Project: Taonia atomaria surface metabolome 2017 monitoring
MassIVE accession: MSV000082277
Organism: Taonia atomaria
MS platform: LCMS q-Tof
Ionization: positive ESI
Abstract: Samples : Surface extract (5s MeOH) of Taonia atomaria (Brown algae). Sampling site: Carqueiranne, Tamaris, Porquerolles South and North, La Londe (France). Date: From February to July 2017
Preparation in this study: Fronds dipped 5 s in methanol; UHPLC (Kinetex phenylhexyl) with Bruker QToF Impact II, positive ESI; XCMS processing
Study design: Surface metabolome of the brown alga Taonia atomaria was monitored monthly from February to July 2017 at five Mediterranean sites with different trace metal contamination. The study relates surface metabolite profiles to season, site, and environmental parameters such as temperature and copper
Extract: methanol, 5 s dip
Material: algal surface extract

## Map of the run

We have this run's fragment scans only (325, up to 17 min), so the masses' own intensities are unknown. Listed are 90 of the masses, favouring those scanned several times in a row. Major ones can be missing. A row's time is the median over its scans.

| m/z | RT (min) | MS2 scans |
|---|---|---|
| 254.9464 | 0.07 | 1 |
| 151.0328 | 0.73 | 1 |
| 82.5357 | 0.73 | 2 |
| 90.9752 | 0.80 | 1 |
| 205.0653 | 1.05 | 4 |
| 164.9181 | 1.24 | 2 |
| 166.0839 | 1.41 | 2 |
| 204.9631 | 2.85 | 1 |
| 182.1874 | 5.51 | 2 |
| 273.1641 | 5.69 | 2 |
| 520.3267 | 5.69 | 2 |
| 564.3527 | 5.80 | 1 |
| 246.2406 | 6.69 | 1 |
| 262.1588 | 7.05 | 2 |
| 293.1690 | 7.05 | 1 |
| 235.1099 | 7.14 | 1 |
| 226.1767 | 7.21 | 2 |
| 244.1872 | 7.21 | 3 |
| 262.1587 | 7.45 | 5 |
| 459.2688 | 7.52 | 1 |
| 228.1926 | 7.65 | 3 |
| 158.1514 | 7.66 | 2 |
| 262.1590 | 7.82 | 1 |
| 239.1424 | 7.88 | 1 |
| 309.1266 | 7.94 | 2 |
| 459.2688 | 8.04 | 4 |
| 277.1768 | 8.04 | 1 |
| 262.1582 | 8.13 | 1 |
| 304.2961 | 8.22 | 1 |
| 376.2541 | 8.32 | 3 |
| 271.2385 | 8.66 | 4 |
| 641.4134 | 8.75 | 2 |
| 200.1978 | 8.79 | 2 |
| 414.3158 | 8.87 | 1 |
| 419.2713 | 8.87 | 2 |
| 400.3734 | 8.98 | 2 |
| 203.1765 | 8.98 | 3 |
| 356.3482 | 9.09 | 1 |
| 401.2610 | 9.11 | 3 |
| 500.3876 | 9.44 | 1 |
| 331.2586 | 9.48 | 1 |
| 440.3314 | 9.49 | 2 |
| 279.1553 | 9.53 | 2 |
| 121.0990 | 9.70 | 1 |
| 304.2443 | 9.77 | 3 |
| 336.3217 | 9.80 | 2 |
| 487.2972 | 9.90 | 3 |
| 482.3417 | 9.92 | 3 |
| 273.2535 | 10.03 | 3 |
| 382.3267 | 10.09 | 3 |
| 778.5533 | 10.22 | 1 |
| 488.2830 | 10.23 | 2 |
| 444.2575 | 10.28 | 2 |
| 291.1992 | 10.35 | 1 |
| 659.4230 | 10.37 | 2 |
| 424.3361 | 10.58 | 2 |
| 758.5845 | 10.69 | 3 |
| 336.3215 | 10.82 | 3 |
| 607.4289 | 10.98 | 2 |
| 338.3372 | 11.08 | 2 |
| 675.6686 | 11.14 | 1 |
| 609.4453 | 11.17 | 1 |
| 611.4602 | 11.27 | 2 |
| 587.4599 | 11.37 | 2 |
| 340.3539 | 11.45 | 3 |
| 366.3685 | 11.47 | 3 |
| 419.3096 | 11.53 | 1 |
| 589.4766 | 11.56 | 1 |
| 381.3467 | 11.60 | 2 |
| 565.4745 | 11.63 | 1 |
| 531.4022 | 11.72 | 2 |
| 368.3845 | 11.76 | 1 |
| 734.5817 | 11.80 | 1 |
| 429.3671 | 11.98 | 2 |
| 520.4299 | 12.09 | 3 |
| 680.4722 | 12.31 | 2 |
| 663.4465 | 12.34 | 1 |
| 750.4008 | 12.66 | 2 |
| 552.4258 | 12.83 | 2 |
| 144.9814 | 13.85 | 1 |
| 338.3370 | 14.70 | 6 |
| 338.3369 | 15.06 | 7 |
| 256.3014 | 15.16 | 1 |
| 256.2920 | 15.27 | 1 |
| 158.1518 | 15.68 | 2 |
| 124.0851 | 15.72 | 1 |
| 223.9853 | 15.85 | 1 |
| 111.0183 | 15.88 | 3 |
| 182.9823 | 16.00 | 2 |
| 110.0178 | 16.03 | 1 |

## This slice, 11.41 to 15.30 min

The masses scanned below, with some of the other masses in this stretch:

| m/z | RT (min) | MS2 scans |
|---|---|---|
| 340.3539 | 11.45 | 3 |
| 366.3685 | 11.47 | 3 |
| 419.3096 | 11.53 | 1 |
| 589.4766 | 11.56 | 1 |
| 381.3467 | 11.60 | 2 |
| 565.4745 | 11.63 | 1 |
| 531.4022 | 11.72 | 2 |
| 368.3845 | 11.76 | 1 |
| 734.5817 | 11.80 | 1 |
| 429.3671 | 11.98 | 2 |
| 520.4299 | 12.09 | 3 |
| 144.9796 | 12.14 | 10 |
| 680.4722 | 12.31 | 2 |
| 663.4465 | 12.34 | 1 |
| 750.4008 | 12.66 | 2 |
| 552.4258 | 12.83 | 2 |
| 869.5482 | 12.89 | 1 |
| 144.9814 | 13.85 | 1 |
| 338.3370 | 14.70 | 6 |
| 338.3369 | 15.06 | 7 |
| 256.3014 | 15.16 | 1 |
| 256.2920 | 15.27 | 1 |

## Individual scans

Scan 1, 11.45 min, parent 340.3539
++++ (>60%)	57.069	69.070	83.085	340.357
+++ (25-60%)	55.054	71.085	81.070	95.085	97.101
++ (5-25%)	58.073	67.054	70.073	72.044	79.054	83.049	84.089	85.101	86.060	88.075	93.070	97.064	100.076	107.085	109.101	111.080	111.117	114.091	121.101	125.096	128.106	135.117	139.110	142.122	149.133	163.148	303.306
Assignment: Ion formula probably C22H46NO+.
Peaks:
- m/z 55.054 C4H7+
- m/z 57.069 C4H9+
- m/z 67.054 C5H7+
- m/z 69.070 C5H9+
- m/z 71.085 C5H11+
- m/z 72.044 C3H6NO+
- m/z 79.054 C6H7+
- m/z 81.070 C6H9+
- m/z 83.049 C5H7O+
- m/z 83.085 C6H11+
- m/z 85.101 C6H13+
- m/z 86.060 C4H8NO+
- m/z 88.075 C4H10NO+
- m/z 93.070 C7H9+
- m/z 95.085 C7H11+
- m/z 97.064 C6H9O+
- m/z 97.101 C7H13+
- m/z 100.076 C5H10NO+
- m/z 107.085 C8H11+
- m/z 109.101 C8H13+
- m/z 111.080 C7H11O+
- m/z 111.117 C8H15+
- m/z 114.091 C6H12NO+
- m/z 121.101 C9H13+
- m/z 125.096 C8H13O+
- m/z 128.106 C7H14NO+
- m/z 135.117 C10H15+
- m/z 142.122 C8H16NO+
- m/z 149.133 C11H17+
- m/z 163.148 C12H19+
- m/z 340.357 C22H46NO+ precursor
Structure candidates for C22H45NO [M+H]+, most likely first:
- Docosanamide, CCCCCCCCCCCCCCCCCCCCCC(N)=O, p=15%
- other, p=85%

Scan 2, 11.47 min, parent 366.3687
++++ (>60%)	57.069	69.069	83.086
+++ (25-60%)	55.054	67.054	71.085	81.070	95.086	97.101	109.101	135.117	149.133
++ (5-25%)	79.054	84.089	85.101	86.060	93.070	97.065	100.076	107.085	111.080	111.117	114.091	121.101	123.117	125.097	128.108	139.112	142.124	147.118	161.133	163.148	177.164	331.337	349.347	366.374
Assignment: Likely formula C24H47NO ([M+H]+, ion C24H48NO+). Likely class: Fatty Acyls.
Peaks:
- m/z 55.054 C4H7+
- m/z 57.069 C4H9+
- m/z 67.054 C5H7+
- m/z 69.069 C5H9+
- m/z 71.085 C5H11+
- m/z 79.054 C6H7+
- m/z 81.070 C6H9+
- m/z 83.086 C6H11+
- m/z 85.101 C6H13+
- m/z 86.060 C4H8NO+
- m/z 93.070 C7H9+
- m/z 95.086 C7H11+
- m/z 97.065 C6H9O+
- m/z 97.101 C7H13+
- m/z 100.076 C5H10NO+
- m/z 107.085 C8H11+
- m/z 109.101 C8H13+
- m/z 111.080 C7H11O+
- m/z 111.117 C8H15+
- m/z 114.091 C6H12NO+
- m/z 121.101 C9H13+
- m/z 123.117 C9H15+
- m/z 125.097 C8H13O+
- m/z 128.108 C7H14NO+
- m/z 135.117 C10H15+
- m/z 139.112 C9H15O+
- m/z 142.124 C8H16NO+
- m/z 149.133 C11H17+
- m/z 161.133 C12H17+
- m/z 163.148 C12H19+
- m/z 177.164 C13H21+
- m/z 331.337 C24H43+ (loss of H2O + NH3)
- m/z 349.347 C24H45O+ (loss of NH3)
- m/z 366.374 C24H48NO+ precursor

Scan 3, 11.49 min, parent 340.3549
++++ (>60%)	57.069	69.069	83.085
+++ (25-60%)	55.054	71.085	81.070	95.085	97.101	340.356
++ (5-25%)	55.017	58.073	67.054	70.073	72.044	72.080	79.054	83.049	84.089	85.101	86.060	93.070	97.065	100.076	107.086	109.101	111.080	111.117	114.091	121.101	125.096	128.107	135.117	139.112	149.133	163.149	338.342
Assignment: Ion formula probably C22H46NO+.
Peaks:
- m/z 55.017 C3H3O+
- m/z 55.054 C4H7+
- m/z 57.069 C4H9+
- m/z 67.054 C5H7+
- m/z 69.069 C5H9+
- m/z 71.085 C5H11+
- m/z 72.044 C3H6NO+
- m/z 72.080 C4H10N+
- m/z 79.054 C6H7+
- m/z 81.070 C6H9+
- m/z 83.049 C5H7O+
- m/z 83.085 C6H11+
- m/z 85.101 C6H13+
- m/z 86.060 C4H8NO+
- m/z 93.070 C7H9+
- m/z 95.085 C7H11+
- m/z 97.065 C6H9O+
- m/z 97.101 C7H13+
- m/z 100.076 C5H10NO+
- m/z 107.086 C8H11+
- m/z 109.101 C8H13+
- m/z 111.080 C7H11O+
- m/z 111.117 C8H15+
- m/z 114.091 C6H12NO+
- m/z 121.101 C9H13+
- m/z 125.096 C8H13O+
- m/z 128.107 C7H14NO+
- m/z 135.117 C10H15+
- m/z 139.112 C9H15O+
- m/z 149.133 C11H17+
- m/z 163.149 C12H19+
- m/z 340.356 C22H46NO+ precursor
Structure candidates for C22H45NO [M+H]+, most likely first:
- Docosanamide, CCCCCCCCCCCCCCCCCCCCCC(N)=O, p=15%
- other, p=85%

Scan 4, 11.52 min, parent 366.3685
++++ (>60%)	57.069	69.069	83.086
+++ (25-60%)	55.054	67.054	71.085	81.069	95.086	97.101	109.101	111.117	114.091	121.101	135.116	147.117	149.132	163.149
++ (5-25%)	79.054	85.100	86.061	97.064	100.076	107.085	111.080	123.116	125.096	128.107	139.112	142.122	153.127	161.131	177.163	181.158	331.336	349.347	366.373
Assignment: Tentatively the lipid FA 24:1 amide (C24H47NO, [M+H]+).
Peaks:
- m/z 55.054 C4H7+
- m/z 57.069 C4H9+
- m/z 67.054 C5H7+
- m/z 69.069 C5H9+
- m/z 71.085 C5H11+
- m/z 79.054 C6H7+
- m/z 81.069 C6H9+
- m/z 83.086 C6H11+
- m/z 85.100 C6H13+
- m/z 86.061 C4H8NO+
- m/z 95.086 C7H11+
- m/z 97.064 C6H9O+
- m/z 97.101 C7H13+
- m/z 100.076 C5H10NO+
- m/z 107.085 C8H11+
- m/z 109.101 C8H13+
- m/z 111.080 C7H11O+
- m/z 111.117 C8H15+
- m/z 114.091 C6H12NO+
- m/z 121.101 C9H13+
- m/z 123.116 C9H15+
- m/z 125.096 C8H13O+
- m/z 128.107 C7H14NO+
- m/z 135.116 C10H15+
- m/z 139.112 C9H15O+
- m/z 142.122 C8H16NO+
- m/z 147.117 C11H15+
- m/z 149.132 C11H17+
- m/z 153.127 C10H17O+
- m/z 163.149 C12H19+
- m/z 177.163 C13H21+
- m/z 181.158 C12H21O+
- m/z 331.336 C24H43+ (loss of H2O + NH3)
- m/z 349.347 C24H45O+ (loss of NH3)
- m/z 366.373 C24H48NO+ precursor

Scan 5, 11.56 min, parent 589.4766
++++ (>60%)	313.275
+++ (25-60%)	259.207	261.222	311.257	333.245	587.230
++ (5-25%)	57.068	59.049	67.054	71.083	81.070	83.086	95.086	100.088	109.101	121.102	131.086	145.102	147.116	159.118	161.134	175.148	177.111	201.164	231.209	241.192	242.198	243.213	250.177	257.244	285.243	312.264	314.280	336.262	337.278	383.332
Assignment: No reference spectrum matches. No formula scored well. Fragments with one fitting formula: 147.116 C11H15+, 131.086 C10H11+, 109.101 C8H13+, 95.086 C7H11+, 83.086 C6H11+, 81.070 C6H9+, 67.054 C5H7+, 59.049 C3H7O+.

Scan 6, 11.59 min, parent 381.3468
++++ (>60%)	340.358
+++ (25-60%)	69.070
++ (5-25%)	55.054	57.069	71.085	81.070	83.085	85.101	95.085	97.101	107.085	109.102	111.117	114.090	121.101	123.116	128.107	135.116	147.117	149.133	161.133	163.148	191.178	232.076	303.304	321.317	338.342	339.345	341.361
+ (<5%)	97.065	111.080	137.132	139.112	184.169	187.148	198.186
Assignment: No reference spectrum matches. No formula scored well. Precursor loses HNCO to 338.342. Fragments with one fitting formula: 163.148 C12H19+, 161.133 C12H17+, 149.133 C11H17+, 147.117 C11H15+, 135.116 C10H15+, 128.107 C7H14NO+, 123.116 C9H15+, 121.101 C9H13+, 111.117 C8H15+, 109.102 C8H13+, 107.085 C8H11+, 97.101 C7H13+, 95.085 C7H11+, 85.101 C6H13+, 83.085 C6H11+, 81.070 C6H9+, 71.085 C5H11+, 69.070 C5H9+, 57.069 C4H9+, 55.054 C4H7+.

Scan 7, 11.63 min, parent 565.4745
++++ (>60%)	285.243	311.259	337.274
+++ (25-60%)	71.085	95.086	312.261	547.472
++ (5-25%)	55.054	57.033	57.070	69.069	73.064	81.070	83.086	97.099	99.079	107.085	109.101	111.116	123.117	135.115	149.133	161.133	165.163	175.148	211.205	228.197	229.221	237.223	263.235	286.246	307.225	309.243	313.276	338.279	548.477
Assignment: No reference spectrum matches. No formula scored well. Fragments with one fitting formula: 165.163 C12H21+, 161.133 C12H17+, 149.133 C11H17+, 123.117 C9H15+, 111.116 C8H15+, 109.101 C8H13+, 107.085 C8H11+, 95.086 C7H11+, 83.086 C6H11+, 81.070 C6H9+, 71.085 C5H11+, 57.070 C4H9+, 57.033 C3H5O+, 55.054 C4H7+.

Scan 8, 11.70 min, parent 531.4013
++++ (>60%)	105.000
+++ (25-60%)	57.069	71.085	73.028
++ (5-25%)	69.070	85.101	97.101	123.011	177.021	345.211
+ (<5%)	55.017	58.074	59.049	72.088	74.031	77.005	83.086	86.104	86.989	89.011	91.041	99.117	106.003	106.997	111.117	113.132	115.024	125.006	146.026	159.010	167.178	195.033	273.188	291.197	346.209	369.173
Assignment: Likely CCCCCCCCCCCCOC(=O)CCSCCC(=O)OCCCCCCC(O)CCCCC or a close isomer (C30H58O5S, [M+H]+). Likely class: Carboxylic acids and derivatives.
Peaks:
- m/z 57.069 C4H9+
- m/z 69.070 C5H9+
- m/z 71.085 C5H11+
- m/z 73.028 C3H5O2+
- m/z 77.005 C2H5OS+
- m/z 85.101 C6H13+
- m/z 97.101 C7H13+
- m/z 105.000 C3H5O2S+
- m/z 123.011 C3H7O3S+
- m/z 177.021 C6H9O4S+

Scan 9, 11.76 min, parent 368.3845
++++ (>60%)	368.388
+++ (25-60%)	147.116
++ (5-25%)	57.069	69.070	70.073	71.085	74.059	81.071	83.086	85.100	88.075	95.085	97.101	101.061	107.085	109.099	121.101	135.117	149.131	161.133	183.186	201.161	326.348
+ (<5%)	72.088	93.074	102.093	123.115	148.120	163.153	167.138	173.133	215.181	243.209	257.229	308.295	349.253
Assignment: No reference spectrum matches. No formula scored well. Fragments with one fitting formula: 135.117 C10H15+, 121.101 C9H13+, 107.085 C8H11+, 97.101 C7H13+, 95.085 C7H11+, 88.075 C4H10NO+, 83.086 C6H11+, 71.085 C5H11+, 69.070 C5H9+, 57.069 C4H9+.

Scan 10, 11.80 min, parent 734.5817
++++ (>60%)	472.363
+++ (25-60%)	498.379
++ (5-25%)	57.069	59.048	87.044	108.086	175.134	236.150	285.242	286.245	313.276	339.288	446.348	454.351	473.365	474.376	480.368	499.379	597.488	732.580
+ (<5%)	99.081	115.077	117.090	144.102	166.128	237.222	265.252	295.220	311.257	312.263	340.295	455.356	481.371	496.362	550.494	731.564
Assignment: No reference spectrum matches. No formula scored well. Fragments with one fitting formula: 87.044 C4H7O2+, 57.069 C4H9+.

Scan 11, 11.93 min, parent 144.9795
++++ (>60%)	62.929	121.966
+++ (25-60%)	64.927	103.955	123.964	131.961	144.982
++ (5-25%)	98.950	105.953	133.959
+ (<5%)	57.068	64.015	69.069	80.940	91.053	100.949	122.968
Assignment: Reads as inorganic or metal-containing ion.

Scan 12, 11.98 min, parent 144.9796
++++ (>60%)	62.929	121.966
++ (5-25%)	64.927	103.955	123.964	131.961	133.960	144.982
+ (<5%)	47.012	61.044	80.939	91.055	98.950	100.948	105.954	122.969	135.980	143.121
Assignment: Reads as inorganic or metal-containing ion.

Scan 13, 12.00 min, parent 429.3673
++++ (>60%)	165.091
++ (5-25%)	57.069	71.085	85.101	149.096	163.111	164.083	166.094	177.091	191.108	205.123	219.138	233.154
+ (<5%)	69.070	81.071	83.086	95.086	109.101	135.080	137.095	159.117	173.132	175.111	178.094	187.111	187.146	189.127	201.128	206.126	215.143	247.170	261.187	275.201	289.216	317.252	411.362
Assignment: Likely formula C29H48O2 ([M+H]+, ion C29H49O2+). Likely class: Prenol lipids.
Peaks:
- m/z 57.069 C4H9+
- m/z 71.085 C5H11+
- m/z 85.101 C6H13+
- m/z 149.096 C10H13O+
- m/z 163.111 C11H15O+
- m/z 164.083 C10H12O2+•
- m/z 165.091 C10H13O2+
- m/z 177.091 C11H13O2+
- m/z 205.123 C13H17O2+
- m/z 219.138 C14H19O2+
- m/z 233.154 C15H21O2+

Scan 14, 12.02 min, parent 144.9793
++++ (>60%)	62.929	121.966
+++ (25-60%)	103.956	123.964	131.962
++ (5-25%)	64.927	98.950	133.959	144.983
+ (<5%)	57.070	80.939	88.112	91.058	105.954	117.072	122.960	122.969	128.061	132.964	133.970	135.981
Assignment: Reads as inorganic or metal-containing ion.

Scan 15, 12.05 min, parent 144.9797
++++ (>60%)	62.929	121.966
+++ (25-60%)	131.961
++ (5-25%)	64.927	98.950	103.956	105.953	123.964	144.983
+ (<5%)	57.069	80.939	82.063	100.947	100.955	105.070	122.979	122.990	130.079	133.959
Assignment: Reads as inorganic or metal-containing ion.

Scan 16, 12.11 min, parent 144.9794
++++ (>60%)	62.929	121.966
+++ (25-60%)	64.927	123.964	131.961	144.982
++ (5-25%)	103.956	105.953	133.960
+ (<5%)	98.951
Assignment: Reads as inorganic or metal-containing ion.

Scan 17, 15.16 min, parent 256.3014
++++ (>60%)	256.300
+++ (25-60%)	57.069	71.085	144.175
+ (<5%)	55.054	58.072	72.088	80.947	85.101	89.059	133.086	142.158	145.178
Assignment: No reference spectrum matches. No formula scored well. Fragments with one fitting formula: 144.175 C9H22N+, 71.085 C5H11+, 57.069 C4H9+.

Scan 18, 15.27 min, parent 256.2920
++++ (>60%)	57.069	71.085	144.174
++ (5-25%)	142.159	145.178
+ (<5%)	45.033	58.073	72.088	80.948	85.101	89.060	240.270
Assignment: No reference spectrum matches. No formula scored well.

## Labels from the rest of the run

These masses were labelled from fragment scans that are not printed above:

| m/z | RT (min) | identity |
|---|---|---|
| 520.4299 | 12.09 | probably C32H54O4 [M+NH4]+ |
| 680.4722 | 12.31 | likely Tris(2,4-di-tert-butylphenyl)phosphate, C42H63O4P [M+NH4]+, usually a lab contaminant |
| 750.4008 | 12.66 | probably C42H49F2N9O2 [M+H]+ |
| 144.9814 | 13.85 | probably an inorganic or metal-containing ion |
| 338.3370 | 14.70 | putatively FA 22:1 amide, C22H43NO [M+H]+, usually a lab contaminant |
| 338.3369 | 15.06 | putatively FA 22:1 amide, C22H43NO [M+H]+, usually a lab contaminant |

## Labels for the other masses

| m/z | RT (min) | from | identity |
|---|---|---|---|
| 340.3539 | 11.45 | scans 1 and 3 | tentatively C22H46NO+ |
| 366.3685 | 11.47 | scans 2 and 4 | tentatively FA 24:1 amide, C24H47NO [M+H]+, usually a lab contaminant |
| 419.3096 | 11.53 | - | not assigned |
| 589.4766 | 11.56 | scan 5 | not assigned |
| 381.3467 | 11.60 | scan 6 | not assigned |
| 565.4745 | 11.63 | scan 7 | not assigned |
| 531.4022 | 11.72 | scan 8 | likely CCCCCCCCCCCCOC(=O)CCSCCC(=O)OCCCCCCC(O)CCCCC or an isomer, C30H58O5S [M+H]+, usually a lab contaminant |
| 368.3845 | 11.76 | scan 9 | not assigned |
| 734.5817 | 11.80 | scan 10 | not assigned |
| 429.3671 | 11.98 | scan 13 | probably C29H48O2 [M+H]+ |
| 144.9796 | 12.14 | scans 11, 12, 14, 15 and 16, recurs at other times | probably an inorganic or metal-containing ion (perhaps background, or a peak's tail) |
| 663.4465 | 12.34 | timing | probably [M+H]+ of the molecule that gives 680.4722 (likely Tris(2,4-di-tert-butylphenyl)phosphate), usually a lab contaminant |
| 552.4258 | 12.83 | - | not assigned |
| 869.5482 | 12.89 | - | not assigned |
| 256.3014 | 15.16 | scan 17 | not assigned |
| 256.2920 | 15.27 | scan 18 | not assigned |

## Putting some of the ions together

- At 12.31 min, 2 masses probably come from one molecule, likely Tris(2,4-di-tert-butylphenyl)phosphate (C42H63O4P), usually a lab contaminant: 680.4722 [M+NH4]+ and 663.4465 [M+H]+.